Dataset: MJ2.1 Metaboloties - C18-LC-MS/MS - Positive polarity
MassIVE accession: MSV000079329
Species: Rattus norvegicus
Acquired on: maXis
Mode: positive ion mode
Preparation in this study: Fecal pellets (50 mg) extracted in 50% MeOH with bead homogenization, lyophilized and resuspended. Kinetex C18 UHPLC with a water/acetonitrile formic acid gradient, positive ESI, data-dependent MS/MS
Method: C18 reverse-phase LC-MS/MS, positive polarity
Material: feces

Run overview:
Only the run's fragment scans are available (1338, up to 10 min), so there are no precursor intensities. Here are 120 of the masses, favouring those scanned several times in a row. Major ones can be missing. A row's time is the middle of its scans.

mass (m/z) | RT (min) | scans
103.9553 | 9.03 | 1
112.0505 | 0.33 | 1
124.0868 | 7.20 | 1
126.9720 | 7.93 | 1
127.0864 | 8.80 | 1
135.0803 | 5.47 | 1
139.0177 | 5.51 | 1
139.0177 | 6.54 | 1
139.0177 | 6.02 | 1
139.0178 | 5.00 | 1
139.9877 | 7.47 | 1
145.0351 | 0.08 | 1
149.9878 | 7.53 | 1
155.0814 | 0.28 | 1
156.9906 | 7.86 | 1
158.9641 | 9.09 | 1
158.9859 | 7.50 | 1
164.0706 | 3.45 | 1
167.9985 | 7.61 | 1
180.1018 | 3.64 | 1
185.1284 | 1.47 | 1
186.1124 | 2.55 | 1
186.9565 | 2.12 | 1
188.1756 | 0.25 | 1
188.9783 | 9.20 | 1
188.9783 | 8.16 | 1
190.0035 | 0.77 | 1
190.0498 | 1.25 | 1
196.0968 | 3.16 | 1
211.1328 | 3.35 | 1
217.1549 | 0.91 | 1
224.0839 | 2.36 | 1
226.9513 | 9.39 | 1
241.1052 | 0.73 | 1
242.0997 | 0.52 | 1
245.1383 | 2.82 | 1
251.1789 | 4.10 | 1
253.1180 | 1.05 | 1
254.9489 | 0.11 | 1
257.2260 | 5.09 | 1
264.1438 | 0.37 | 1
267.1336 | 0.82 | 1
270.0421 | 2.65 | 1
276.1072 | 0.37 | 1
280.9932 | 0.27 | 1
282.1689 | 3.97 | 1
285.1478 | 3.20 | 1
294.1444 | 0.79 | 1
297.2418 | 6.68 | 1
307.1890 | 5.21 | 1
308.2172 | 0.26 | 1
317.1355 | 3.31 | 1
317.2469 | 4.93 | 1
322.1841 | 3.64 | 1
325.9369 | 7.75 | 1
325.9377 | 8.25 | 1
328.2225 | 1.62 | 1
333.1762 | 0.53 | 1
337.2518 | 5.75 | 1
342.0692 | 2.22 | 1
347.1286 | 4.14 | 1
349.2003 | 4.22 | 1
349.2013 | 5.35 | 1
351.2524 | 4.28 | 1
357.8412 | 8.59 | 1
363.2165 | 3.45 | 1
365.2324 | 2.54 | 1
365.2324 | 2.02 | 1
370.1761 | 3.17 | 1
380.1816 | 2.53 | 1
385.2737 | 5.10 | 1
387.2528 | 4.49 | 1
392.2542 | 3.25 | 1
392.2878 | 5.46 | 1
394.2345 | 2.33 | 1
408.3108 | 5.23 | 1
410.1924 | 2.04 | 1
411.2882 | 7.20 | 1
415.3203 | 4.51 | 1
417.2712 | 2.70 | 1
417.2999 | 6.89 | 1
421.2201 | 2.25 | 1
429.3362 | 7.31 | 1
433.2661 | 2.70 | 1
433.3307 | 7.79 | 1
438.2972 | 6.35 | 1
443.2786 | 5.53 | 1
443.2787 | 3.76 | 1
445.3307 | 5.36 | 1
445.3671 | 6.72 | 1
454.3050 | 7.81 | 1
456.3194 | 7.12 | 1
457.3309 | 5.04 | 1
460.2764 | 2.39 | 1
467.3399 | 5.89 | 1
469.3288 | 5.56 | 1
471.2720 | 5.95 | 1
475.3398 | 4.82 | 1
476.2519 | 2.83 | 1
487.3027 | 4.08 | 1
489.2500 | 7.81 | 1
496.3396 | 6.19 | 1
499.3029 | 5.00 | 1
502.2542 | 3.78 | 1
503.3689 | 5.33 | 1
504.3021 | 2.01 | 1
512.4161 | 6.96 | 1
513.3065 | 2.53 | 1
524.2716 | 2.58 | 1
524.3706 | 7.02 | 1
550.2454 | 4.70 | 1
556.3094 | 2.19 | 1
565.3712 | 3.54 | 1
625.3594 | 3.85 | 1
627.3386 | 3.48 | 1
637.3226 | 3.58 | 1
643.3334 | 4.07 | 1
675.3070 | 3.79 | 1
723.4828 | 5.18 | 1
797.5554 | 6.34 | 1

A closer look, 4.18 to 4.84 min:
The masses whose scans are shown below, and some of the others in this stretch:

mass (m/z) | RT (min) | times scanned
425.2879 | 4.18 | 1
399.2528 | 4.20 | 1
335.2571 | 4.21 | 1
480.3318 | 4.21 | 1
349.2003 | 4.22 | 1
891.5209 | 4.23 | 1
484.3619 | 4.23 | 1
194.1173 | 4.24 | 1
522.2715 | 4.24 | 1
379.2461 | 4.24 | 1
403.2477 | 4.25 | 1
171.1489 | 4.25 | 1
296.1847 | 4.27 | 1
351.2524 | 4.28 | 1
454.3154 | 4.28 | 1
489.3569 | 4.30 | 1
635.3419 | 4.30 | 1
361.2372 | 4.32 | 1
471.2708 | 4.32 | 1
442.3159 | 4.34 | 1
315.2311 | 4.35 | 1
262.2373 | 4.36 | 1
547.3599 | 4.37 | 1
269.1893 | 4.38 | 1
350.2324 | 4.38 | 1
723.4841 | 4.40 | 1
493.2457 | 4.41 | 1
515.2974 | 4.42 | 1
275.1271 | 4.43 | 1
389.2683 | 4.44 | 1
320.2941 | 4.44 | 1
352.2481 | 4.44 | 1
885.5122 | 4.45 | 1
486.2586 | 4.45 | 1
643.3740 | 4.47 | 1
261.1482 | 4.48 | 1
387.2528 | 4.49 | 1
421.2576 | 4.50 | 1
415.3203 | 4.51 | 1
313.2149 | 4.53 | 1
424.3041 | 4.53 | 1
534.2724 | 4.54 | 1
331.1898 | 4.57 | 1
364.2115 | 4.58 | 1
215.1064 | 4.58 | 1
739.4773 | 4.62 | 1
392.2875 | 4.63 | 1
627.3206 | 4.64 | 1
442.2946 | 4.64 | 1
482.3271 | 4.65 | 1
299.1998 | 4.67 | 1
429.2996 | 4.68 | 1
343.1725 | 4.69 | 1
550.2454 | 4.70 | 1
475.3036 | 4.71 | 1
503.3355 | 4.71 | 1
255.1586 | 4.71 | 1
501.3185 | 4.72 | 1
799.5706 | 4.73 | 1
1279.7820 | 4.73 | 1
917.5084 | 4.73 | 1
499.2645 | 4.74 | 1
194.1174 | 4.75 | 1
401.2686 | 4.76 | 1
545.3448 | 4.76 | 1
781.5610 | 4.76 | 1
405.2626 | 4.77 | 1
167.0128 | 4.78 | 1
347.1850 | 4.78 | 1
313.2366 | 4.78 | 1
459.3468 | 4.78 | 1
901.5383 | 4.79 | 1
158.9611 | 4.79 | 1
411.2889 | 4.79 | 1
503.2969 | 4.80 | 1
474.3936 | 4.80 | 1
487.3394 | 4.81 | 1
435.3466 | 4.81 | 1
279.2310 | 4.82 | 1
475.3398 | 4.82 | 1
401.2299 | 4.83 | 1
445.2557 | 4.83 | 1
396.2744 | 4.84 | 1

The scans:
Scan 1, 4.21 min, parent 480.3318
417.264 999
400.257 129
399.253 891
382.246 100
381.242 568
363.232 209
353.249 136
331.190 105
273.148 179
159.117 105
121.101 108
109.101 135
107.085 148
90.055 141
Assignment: C27H46NO6+; most likely C27H42O6 as [M+NH4]+. No structure assigned. Estimated probability 0.83.
Peak formulas, by exact mass:
  107.085 = C8H11+
  109.101 = C8H13+
  121.101 = C9H13+
  159.117 = C12H15+
  353.249 = C24H33O2+
  363.232 = C25H31O2+
  381.242 = C25H33O3+
  399.253 = C25H35O4+
  417.264 = C25H37O5+

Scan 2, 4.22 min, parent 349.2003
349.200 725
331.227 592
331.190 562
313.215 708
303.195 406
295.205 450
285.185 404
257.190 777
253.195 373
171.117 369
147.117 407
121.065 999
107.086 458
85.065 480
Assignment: Ion formula probably C20H29O5+. Estimated probability 0.78.
Peak formulas, by exact mass:
  85.065 = C5H9O+
  107.086 = C8H11+
  121.065 = C8H9O+
  147.117 = C11H15+
  171.117 = C13H15+
  253.195 = C19H25+ loss of CH4O5
  257.190 = C18H25O+ loss of C2H4O4
  285.185 = C19H25O2+ loss of CH2O2 + H2O
  303.195 = C19H27O3+ loss of CH2O2
  331.190 = C20H27O4+ loss of H2O
  349.200 = precursor

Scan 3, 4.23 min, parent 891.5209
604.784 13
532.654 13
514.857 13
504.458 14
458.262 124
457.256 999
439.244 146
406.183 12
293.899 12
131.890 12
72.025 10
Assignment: Ion formula probably C50H76NaO12+. Estimated probability 0.74.
Peak formulas, by exact mass:
  457.256 = C25H38NaO6+

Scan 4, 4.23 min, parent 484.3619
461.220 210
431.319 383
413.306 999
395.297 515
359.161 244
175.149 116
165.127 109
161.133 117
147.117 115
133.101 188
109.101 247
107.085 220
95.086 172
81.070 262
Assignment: C27H50NO6+; most likely C27H46O6 as [M+NH4]+. No structure assigned. Estimated probability 0.93. Class: Steroids and steroid derivatives.
Peak formulas, by exact mass:
  81.070 = C6H9+
  95.086 = C7H11+
  107.085 = C8H11+
  109.101 = C8H13+
  133.101 = C10H13+
  147.117 = C11H15+
  161.133 = C12H17+
  165.127 = C11H17O+
  175.149 = C13H19+
  413.306 = C27H41O3+
Ranked candidates for C27H46O6 [M+NH4]+:
  0.09 CC(CCC(O)C(C)C(=O)O)C1CCC2C3C(O)CC4CC(O)CCC4(C)C3CC(O)C12C
  0.08 CC(CCCC(CO)C(=O)O)C1CCC2C3C(O)CC4CC(O)CCC4(C)C3CC(O)C12C
  0.03 CC(CCCC(C)C1CCC2C3C(O)CC4CC(O)CC(O)C4(C)C3CC(O)C12C)C(=O)O
  0.80 not listed

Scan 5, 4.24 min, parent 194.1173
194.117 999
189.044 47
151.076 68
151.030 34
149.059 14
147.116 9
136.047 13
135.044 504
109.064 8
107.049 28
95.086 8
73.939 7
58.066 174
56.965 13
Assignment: [M]+ of C11H16NO2; best candidate, uncertain: (4-carboxyphenyl)methyl-trimethylazanium, C[N+](C)(C)Cc1ccc(C(=O)O)cc1. Estimated probability 0.56.
Peak formulas, by exact mass:
  58.066 = C3H8N+
  107.049 = C7H7O+ loss of C4H9NO
  135.044 = C8H7O2+ loss of C3H9N
  151.076 = C9H11O2+ loss of C2H5N
  194.117 = precursor
Ranked candidates for C11H16NO2 [M]+:
  0.56 (4-carboxyphenyl)methyl-trimethylazanium, C[N+](C)(C)Cc1ccc(C(=O)O)cc1
  0.06 (3-carboxyphenyl)methyl-trimethylazanium, C[N+](C)(C)Cc1cccc(C(=O)O)c1
  0.38 not listed

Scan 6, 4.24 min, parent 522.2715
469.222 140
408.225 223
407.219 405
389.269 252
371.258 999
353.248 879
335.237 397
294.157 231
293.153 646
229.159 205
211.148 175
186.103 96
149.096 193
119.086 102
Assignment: Ion formula probably C24H44NO9S+. This scan alone may not settle the call.

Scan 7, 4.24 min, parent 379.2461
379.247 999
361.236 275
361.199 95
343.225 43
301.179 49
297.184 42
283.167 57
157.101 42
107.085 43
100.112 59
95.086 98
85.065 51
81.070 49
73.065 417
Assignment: Losses from the precursor: H2O to 361.236, 2 H2O to 343.225. By mass alone: 157.101 C12H13+, 107.085 C8H11+, 100.112 C6H14N+, 95.086 C7H11+, 85.065 C5H9O+, 81.070 C6H9+, 73.065 C4H9O+.

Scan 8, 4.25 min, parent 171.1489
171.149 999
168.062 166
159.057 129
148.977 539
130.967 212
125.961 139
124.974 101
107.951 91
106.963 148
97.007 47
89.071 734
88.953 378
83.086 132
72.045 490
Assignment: Composition C9H19N2O+; not identified further.

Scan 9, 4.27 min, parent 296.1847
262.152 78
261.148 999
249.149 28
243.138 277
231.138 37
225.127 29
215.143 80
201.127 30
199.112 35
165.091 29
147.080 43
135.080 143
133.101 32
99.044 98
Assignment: Ion formula probably C16H26NO4+. Estimated probability 0.52.
Peak formulas, by exact mass:
  99.044 = C5H7O2+
  135.080 = C9H11O+
  147.080 = C10H11O+
  215.143 = C15H19O+
  243.138 = C16H19O2+ loss of 2 H2O + NH3
  261.148 = C16H21O3+ loss of H2O + NH3

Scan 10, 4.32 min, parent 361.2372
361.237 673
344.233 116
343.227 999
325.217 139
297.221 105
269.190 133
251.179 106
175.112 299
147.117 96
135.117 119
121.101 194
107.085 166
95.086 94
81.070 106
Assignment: C22H33O4+; most likely C22H32O4 as [M+H]+. No structure assigned. Estimated probability 0.94. Class: Steroids and steroid derivatives.
Peak formulas, by exact mass:
  81.070 = C6H9+
  95.086 = C7H11+
  107.085 = C8H11+
  121.101 = C9H13+
  135.117 = C10H15+
  147.117 = C11H15+
  175.112 = C12H15O+
  251.179 = C19H23+
  269.190 = C19H25O+ loss of C3H8O3
  297.221 = C21H29O+ loss of CH2O2 + H2O
  325.217 = C22H29O2+ loss of 2 H2O
  343.227 = C22H31O3+ loss of H2O
  361.237 = precursor
Ranked candidates for C22H32O4 [M+H]+:
  0.06 9alpha-hydroxy-3-oxo-23,24-bisnorchol-4-en-22-oate, CC(C(=O)O)C1CCC2C3CCC4=CC(=O)CCC4(C)C3(O)CCC12C
  0.04 CC(C(=O)O)C1CCC2C3CCC4CC5CCC4(C)C3(O5)C(=O)CC12C
  0.03 CC(C(=O)O)C1CCC2C3=CC(=O)C4CC(O)CCC4(C)C3CCC21C (in silico)
  0.87 not listed

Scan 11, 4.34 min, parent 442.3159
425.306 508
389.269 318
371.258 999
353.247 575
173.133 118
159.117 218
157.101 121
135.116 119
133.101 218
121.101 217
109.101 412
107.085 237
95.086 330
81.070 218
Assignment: Ion formula probably C24H44NO6+. Estimated probability 0.78.
Peak formulas, by exact mass:
  81.070 = C6H9+
  95.086 = C7H11+
  107.085 = C8H11+
  109.101 = C8H13+
  121.101 = C9H13+
  133.101 = C10H13+
  135.116 = C10H15+
  157.101 = C12H13+
  159.117 = C12H15+
  173.133 = C13H17+
  353.247 = C24H33O2+
  371.258 = C24H35O3+
  389.269 = C24H37O4+ loss of 2 H2O + NH3
Ranked candidates for C24H40O6 [M+NH4]+:
  0.14 CC(CC(O)C(=O)O)C1CC(O)C2C3C(O)CC4CC(O)CCC4(C)C3CCC12C
  0.11 CC(CCC(=O)O)C1CCC2C3C(O)CC4(O)CC(O)CCC4(C)C3CC(O)C12C
  0.04 CC(CCC(=O)O)C1CCC2C3C(O)CC4CC(O)CCC4(CO)C3CC(O)C12C
  0.71 not listed

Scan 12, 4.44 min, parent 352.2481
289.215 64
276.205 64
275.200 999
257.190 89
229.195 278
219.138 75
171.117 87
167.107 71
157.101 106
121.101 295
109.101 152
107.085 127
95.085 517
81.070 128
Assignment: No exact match. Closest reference: 6-acetyloxy-7-ethenyl-1,4a,7-trimethyl-3,4,4b,5,6,8,10,10a-octahydro-2H-phenanthrene-1-carboxylic acid, C=CC1(C)CC2=CCC3C(C)(C(=O)O)CCCC3(C)C2CC1OC(C)=O ([M+NH4]+ 378.2639), shifted by -26.0157 (-C2H2). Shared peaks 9, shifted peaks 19. So [M+NH4]+ of C20H30O4. The scaffold is a hypothesis.
Peak formulas, by exact mass:
  81.070 = C6H9+
  95.085 = C7H11+
  107.085 = C8H11+
  109.101 = C8H13+
  121.101 = C9H13+
  157.101 = C12H13+
  167.107 = C10H15O2+
  171.117 = C13H15+
  219.138 = C14H19O2+
  229.195 = C17H25+
  257.190 = C18H25O+
  275.200 = C18H27O2+ loss of C2H7NO2

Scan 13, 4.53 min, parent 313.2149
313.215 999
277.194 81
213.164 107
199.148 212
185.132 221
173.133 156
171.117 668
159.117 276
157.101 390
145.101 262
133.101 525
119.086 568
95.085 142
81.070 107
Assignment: Ion formula probably C21H29O2+. Estimated probability 0.81.
Peak formulas, by exact mass:
  81.070 = C6H9+
  95.085 = C7H11+
  119.086 = C9H11+
  133.101 = C10H13+
  145.101 = C11H13+
  157.101 = C12H13+
  159.117 = C12H15+
  171.117 = C13H15+
  173.133 = C13H17+
  185.132 = C14H17+
  199.148 = C15H19+
  213.164 = C16H21+
  277.194 = C21H25+ loss of 2 H2O
  313.215 = precursor

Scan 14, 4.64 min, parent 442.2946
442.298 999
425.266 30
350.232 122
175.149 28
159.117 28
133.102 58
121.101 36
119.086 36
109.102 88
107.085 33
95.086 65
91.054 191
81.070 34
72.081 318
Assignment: Composition C27H40NO4+; not identified further. Estimated probability 0.96.
Peak formulas, by exact mass:
  72.081 = C4H10N+
  81.070 = C6H9+
  91.054 = C7H7+
  95.086 = C7H11+
  107.085 = C8H11+
  109.102 = C8H13+
  119.086 = C9H11+
  121.101 = C9H13+
  133.102 = C10H13+
  159.117 = C12H15+
  350.232 = C20H32NO4+ loss of C7H8
  442.298 = precursor

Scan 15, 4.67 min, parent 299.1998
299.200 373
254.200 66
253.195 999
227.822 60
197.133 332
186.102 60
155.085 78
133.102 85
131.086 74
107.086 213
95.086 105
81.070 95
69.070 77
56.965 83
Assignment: Composition C20H27O2+; not identified further. Estimated probability 1.00.
Peak formulas, by exact mass:
  69.070 = C5H9+
  81.070 = C6H9+
  95.086 = C7H11+
  107.086 = C8H11+
  131.086 = C10H11+
  133.102 = C10H13+
  155.085 = C12H11+
  197.133 = C15H17+
  253.195 = C19H25+ loss of CH2O2
  299.200 = precursor

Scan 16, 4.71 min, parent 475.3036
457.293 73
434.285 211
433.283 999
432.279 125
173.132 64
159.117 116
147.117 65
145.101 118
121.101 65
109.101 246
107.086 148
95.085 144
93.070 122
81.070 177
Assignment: Ion formula probably C28H43O6+. This scan alone may not settle the call.

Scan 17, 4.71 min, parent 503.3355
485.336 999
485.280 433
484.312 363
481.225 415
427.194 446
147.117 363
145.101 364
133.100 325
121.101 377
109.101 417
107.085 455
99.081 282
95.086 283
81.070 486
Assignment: Ion formula probably C30H47O6+. This scan alone may not settle the call. Estimated probability 0.84.
Peak formulas, by exact mass:
  81.070 = C6H9+
  95.086 = C7H11+
  99.081 = C6H11O+
  107.085 = C8H11+
  109.101 = C8H13+
  121.101 = C9H13+
  145.101 = C11H13+
  147.117 = C11H15+

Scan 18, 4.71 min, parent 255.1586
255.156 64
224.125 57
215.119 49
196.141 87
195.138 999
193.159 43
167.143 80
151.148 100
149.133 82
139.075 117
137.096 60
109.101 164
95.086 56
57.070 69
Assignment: C14H23O4+; most likely C14H22O4 as [M+H]+. No structure assigned. Estimated probability 0.90.
Peak formulas, by exact mass:
  57.070 = C4H9+
  95.086 = C7H11+
  109.101 = C8H13+
  137.096 = C9H13O+
  139.075 = C8H11O2+
  149.133 = C11H17+
  151.148 = C11H19+
  167.143 = C11H19O+ loss of C3H4O3
  193.159 = C13H21O+ loss of CH2O3
  195.138 = C12H19O2+ loss of C2H4O2
  255.156 = precursor

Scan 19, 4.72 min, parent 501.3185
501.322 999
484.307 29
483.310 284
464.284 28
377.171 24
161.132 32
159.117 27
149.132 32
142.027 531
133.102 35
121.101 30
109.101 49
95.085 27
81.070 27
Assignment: Losses from the precursor: H2O to 483.310. Ranked ion formulas (unconfirmed): C28H46NaO6+, score 0.52; C30H45O6+, score 0.37. Top candidate: [M+Na]+ of C28H46O6. If C28H46NaO6+: fragments: 483.310 C28H44NaO5+, 161.132 C12H17+, 159.117 C12H15+, 149.132 C11H17+, 133.102 C10H13+, 121.101 C9H13+, 109.101 C8H13+, 95.085 C7H11+, 81.070 C6H9+.

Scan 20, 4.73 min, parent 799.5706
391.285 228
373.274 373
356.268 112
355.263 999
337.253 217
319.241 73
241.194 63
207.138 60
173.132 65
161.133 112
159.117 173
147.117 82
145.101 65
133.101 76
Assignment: Ion formula probably C48H79O9+. Another ion of the same compound would help confirm this. Estimated probability 0.70.
Peak formulas, by exact mass:
  133.101 = C10H13+
  145.101 = C11H13+
  147.117 = C11H15+
  159.117 = C12H15+
  161.133 = C12H17+
  173.132 = C13H17+
  207.138 = C13H19O2+
  241.194 = C18H25+
  319.241 = C24H31+
  337.253 = C24H33O+
  355.263 = C24H35O2+
  373.274 = C24H37O3+
  391.285 = C24H39O4+

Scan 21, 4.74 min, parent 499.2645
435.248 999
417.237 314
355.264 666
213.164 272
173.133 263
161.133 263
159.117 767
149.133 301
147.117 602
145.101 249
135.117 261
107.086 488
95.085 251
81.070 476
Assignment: Losses from the precursor: CH2O2 + H2O to 435.248. By mass alone: 173.133 C13H17+, 159.117 C12H15+, 149.133 C11H17+, 147.117 C11H15+, 145.101 C11H13+, 135.117 C10H15+, 107.086 C8H11+, 95.085 C7H11+, 81.070 C6H9+.

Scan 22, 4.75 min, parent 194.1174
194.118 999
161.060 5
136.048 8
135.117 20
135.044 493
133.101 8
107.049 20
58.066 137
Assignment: [M]+ of C11H16NO2; best candidate, uncertain: (4-carboxyphenyl)methyl-trimethylazanium, C[N+](C)(C)Cc1ccc(C(=O)O)cc1. Estimated probability 0.58.
Peak formulas, by exact mass:
  58.066 = C3H8N+
  135.044 = C8H7O2+ loss of C3H9N
  135.117 = C10H15+ loss of CHNO2
  194.118 = precursor
Ranked candidates for C11H16NO2 [M]+:
  0.58 (4-carboxyphenyl)methyl-trimethylazanium, C[N+](C)(C)Cc1ccc(C(=O)O)cc1
  0.06 (3-carboxyphenyl)methyl-trimethylazanium, C[N+](C)(C)Cc1cccc(C(=O)O)c1
  0.36 not listed

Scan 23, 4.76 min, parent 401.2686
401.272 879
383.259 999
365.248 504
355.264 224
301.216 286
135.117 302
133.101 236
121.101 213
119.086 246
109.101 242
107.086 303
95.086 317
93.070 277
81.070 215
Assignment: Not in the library, but it fragments like a known compound (COC(=O)CCC(C)C1CCC2C3CC(=O)C4CC(O)CCC4(C)C3CCC12C) offset by -4.0313 = -H4. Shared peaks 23, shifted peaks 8. Ion C25H37O4+, neutral C25H36O4. The formula is firmer than the structure.
Peak formulas, by exact mass:
  81.070 = C6H9+
  93.070 = C7H9+
  95.086 = C7H11+
  107.086 = C8H11+
  109.101 = C8H13+
  119.086 = C9H11+
  121.101 = C9H13+
  133.101 = C10H13+
  135.117 = C10H15+
  355.264 = C24H35O2+ loss of CH2O2
  365.248 = C25H33O2+ loss of 2 H2O
  383.259 = C25H35O3+ loss of H2O
  401.272 = precursor

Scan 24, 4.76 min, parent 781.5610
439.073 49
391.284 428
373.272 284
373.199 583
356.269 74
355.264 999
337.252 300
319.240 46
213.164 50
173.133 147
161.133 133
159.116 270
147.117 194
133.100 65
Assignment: Composition C48H77O8+; not identified further. Estimated probability 0.98.
Peak formulas, by exact mass:
  133.100 = C10H13+
  147.117 = C11H15+
  159.116 = C12H15+
  161.133 = C12H17+
  173.133 = C13H17+
  213.164 = C16H21+
  337.252 = C24H33O+
  355.264 = C24H35O2+
  373.199 = C22H29O5+
  373.272 = C24H37O3+
  391.284 = C24H39O4+

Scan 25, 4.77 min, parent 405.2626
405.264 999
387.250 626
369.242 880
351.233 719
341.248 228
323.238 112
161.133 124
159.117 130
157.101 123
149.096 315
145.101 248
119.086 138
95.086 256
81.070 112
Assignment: C24H37O5+; most likely C24H36O5 as [M+H]+. No structure assigned. Estimated probability 0.80. Class: Steroids and steroid derivatives.
Peak formulas, by exact mass:
  81.070 = C6H9+
  95.086 = C7H11+
  119.086 = C9H11+
  145.101 = C11H13+
  149.096 = C10H13O+
  157.101 = C12H13+
  159.117 = C12H15+
  161.133 = C12H17+
  323.238 = C23H31O+
  341.248 = C23H33O2+ loss of CH2O2 + H2O
  351.233 = C24H31O2+ loss of 3 H2O
  369.242 = C24H33O3+ loss of 2 H2O
  405.264 = precursor
Ranked candidates for C24H36O5 [M+H]+:
  0.15 12alpha-hydroxy-3,7-diketocholanic acid, CC(CCC(=O)O)C1CCC2C3C(=O)CC4CC(=O)CCC4(C)C3CC(O)C12C
  0.09 3alpha,12alpha-Dihydroxy-6-oxo-5beta-chol-7-en-24-oic Acid, CC(CCC(=O)O)C1CCC2C3=CC(=O)C4CC(O)CCC4(C)C3CC(O)C21C
  0.04 6,7-diketolithocholic acid, CC(CCC(=O)O)C1CCC2C3C(=O)C(=O)C4CC(O)CCC4(C)C3CCC12C
  0.04 3alpha-Hydroxy-1,7-dioxo-5beta-cholan-24-oic Acid, CC(CCC(=O)O)C1CCC2C3C(=O)CC4CC(O)CC(=O)C4(C)C3CCC12C
  0.03 2beta,3beta-Dihydroxy-6-oxo-5alpha-chol-7-en-24-oic acid, CC(CCC(=O)O)C1CCC2C3=CC(=O)C4CC(O)C(O)CC4(C)C3CCC21C
  0.65 not listed

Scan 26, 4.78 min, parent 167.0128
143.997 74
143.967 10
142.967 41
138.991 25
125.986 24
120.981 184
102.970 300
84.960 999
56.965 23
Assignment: Reads as inorganic or metal-containing ion. Estimated probability 0.80.

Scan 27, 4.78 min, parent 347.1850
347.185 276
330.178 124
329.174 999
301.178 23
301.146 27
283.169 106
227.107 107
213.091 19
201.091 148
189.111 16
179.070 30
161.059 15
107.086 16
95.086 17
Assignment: C20H27O5+; most likely C20H26O5 as [M+H]+. No structure assigned. Estimated probability 0.99. Class: Prenol lipids.
Peak formulas, by exact mass:
  201.091 = C13H13O2+
  227.107 = C15H15O2+
  283.169 = C19H23O2+ loss of CH2O2 + H2O
  329.174 = C20H25O4+ loss of H2O
  347.185 = precursor

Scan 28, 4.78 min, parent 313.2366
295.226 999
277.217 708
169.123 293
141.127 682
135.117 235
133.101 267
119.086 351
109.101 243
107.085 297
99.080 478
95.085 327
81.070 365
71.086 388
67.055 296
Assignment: Composition C18H33O4+; not identified further. Estimated probability 1.00.
Peak formulas, by exact mass:
  67.055 = C5H7+
  71.086 = C5H11+
  81.070 = C6H9+
  95.085 = C7H11+
  99.080 = C6H11O+
  107.085 = C8H11+
  109.101 = C8H13+
  119.086 = C9H11+
  133.101 = C10H13+
  135.117 = C10H15+
  141.127 = C9H17O+
  169.123 = C10H17O2+
  277.217 = C18H29O2+ loss of 2 H2O
  295.226 = C18H31O3+ loss of H2O

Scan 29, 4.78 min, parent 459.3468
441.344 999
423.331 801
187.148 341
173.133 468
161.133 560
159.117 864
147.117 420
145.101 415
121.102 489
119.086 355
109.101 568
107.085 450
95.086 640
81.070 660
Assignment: Ion formula probably C29H47O4+. Estimated probability 0.52.
Peak formulas, by exact mass:
  81.070 = C6H9+
  95.086 = C7H11+
  107.085 = C8H11+
  109.101 = C8H13+
  119.086 = C9H11+
  121.102 = C9H13+
  145.101 = C11H13+
  147.117 = C11H15+
  159.117 = C12H15+
  161.133 = C12H17+
  173.133 = C13H17+
  187.148 = C14H19+

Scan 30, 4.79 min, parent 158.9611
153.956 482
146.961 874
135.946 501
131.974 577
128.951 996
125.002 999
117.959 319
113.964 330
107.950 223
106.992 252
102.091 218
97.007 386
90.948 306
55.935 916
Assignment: Reads as inorganic or metal-containing ion. Estimated probability 0.80.

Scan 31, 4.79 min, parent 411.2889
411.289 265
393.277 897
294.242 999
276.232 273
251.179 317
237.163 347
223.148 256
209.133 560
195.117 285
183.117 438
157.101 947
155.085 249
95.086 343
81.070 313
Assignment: Composition C27H39O3+; not identified further. Estimated probability 0.96. Class: Steroids and steroid derivatives.
Peak formulas, by exact mass:
  81.070 = C6H9+
  95.086 = C7H11+
  155.085 = C12H11+
  157.101 = C12H13+
  183.117 = C14H15+
  195.117 = C15H15+
  209.133 = C16H17+
  223.148 = C17H19+
  237.163 = C18H21+
  251.179 = C19H23+
  393.277 = C27H37O2+ loss of H2O
  411.289 = precursor

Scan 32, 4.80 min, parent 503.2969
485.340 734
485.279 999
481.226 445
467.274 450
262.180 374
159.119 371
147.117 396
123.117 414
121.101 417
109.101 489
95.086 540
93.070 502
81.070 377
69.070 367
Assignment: Ion formula probably C27H44NaO7+. Another ion of the same compound would help confirm this.

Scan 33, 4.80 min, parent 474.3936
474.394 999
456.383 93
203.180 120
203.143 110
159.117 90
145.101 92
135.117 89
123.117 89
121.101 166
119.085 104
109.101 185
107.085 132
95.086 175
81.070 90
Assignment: Composition C30H52NO3+; not identified further. Estimated probability 1.00. Class: Prenol lipids.
Peak formulas, by exact mass:
  81.070 = C6H9+
  95.086 = C7H11+
  107.085 = C8H11+
  109.101 = C8H13+
  119.085 = C9H11+
  121.101 = C9H13+
  123.117 = C9H15+
  135.117 = C10H15+
  145.101 = C11H13+
  159.117 = C12H15+
  203.143 = C14H19O+
  203.180 = C15H23+
  456.383 = C30H50NO2+ loss of H2O
  474.394 = precursor

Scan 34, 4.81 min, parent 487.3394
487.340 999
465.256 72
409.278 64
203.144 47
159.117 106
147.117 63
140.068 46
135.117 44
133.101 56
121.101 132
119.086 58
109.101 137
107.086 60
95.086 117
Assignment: Composition C30H47O5+; not identified further. This scan alone may not settle the call. Estimated probability 0.95.
Peak formulas, by exact mass:
  95.086 = C7H11+
  107.086 = C8H11+
  109.101 = C8H13+
  119.086 = C9H11+
  121.101 = C9H13+
  133.101 = C10H13+
  135.117 = C10H15+
  147.117 = C11H15+
  159.117 = C12H15+
  203.144 = C14H19O+
  487.340 = precursor

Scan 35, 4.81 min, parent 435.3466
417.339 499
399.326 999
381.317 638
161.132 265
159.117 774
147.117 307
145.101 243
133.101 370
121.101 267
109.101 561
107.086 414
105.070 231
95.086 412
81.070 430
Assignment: Composition C27H47O4+; not identified further. Estimated probability 1.00. Class: Steroids and steroid derivatives.
Peak formulas, by exact mass:
  81.070 = C6H9+
  95.086 = C7H11+
  105.070 = C8H9+
  107.086 = C8H11+
  109.101 = C8H13+
  121.101 = C9H13+
  133.101 = C10H13+
  145.101 = C11H13+
  147.117 = C11H15+
  159.117 = C12H15+
  161.132 = C12H17+
  381.317 = C27H41O+ loss of 3 H2O
  399.326 = C27H43O2+ loss of 2 H2O

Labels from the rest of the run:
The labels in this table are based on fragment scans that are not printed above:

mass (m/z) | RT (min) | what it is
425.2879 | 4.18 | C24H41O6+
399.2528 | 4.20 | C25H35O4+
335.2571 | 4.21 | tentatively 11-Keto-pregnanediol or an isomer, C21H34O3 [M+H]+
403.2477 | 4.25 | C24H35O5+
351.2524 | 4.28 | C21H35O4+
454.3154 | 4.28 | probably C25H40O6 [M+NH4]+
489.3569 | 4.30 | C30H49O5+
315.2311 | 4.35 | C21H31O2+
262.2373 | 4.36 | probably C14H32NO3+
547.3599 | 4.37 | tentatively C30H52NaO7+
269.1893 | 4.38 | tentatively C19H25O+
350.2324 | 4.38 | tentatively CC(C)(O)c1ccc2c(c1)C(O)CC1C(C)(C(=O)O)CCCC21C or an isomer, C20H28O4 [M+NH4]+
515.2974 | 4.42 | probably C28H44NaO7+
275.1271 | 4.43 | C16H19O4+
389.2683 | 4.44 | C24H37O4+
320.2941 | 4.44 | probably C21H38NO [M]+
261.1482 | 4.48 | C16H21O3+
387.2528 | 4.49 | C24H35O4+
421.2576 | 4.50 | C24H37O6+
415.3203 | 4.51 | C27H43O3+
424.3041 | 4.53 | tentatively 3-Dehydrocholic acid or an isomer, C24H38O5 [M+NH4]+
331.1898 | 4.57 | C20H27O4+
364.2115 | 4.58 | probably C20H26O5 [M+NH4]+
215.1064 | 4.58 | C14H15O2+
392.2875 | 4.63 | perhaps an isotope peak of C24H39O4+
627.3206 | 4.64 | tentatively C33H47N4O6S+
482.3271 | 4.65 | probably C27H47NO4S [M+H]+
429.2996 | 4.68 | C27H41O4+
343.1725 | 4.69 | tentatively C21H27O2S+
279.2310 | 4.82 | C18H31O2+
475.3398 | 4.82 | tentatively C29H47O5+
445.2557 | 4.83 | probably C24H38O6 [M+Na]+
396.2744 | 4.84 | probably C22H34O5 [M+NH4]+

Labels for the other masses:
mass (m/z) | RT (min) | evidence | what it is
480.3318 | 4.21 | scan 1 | probably C27H42O6 [M+NH4]+
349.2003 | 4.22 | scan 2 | tentatively C20H29O5+
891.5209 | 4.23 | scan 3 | tentatively C50H76NaO12+
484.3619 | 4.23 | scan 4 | probably C27H46O6 [M+NH4]+
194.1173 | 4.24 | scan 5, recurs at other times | tentatively (4-carboxyphenyl)methyl-trimethylazanium, C11H16NO2 [M]+, usually a lab contaminant (perhaps background, or a peak's tail)
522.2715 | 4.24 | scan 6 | tentatively C24H44NO9S+
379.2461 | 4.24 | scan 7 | unknown
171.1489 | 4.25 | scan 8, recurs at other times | probably C9H19N2O+ (perhaps background, or a peak's tail)
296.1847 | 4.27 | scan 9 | tentatively C16H26NO4+
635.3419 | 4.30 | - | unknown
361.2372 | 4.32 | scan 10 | probably C22H32O4 [M+H]+
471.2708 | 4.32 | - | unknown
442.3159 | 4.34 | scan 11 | tentatively C24H44NO6+
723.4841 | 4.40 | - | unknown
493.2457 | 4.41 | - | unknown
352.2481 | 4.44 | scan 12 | probably C20H30O4 [M+NH4]+
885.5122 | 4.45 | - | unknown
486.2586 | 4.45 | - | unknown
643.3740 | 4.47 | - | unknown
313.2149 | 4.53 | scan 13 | tentatively C21H29O2+
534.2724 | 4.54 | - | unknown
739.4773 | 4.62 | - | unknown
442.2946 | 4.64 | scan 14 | C27H40NO4+
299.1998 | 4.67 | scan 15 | C20H27O2+
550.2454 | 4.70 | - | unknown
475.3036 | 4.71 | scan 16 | tentatively C28H43O6+
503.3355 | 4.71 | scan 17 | tentatively C30H47O6+
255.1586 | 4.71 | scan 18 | probably C14H22O4 [M+H]+
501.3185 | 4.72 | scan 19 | unknown
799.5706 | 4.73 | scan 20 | tentatively C48H79O9+
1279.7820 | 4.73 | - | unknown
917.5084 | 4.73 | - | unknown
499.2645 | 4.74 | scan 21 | unknown
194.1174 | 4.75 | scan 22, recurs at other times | tentatively (4-carboxyphenyl)methyl-trimethylazanium, C11H16NO2 [M]+, usually a lab contaminant (perhaps background, or a peak's tail)
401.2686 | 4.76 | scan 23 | C25H37O4+
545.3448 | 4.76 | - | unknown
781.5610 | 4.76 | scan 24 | C48H77O8+
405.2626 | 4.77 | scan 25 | probably C24H36O5 [M+H]+
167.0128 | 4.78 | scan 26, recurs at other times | probably an inorganic or metal-containing ion (perhaps background, or a peak's tail)
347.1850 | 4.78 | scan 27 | probably C20H26O5 [M+H]+
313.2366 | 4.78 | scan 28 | C18H33O4+
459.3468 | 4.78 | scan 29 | tentatively C29H47O4+
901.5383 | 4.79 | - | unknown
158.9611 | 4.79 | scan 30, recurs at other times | probably an inorganic or metal-containing ion (perhaps background, or a peak's tail)
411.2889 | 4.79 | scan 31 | C27H39O3+
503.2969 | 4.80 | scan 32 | tentatively C27H44NaO7+
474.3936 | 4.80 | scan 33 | C30H52NO3+
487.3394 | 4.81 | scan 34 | probably C30H47O5+
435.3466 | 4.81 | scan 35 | C27H47O4+
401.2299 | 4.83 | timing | probably [M+Na]+ of the molecule that gives 396.2744 (C22H34O5)

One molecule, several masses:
- At 4.84 min, 2 masses probably come from one molecule, C22H34O5: 396.2744 [M+NH4]+ and 401.2299 [M+Na]+.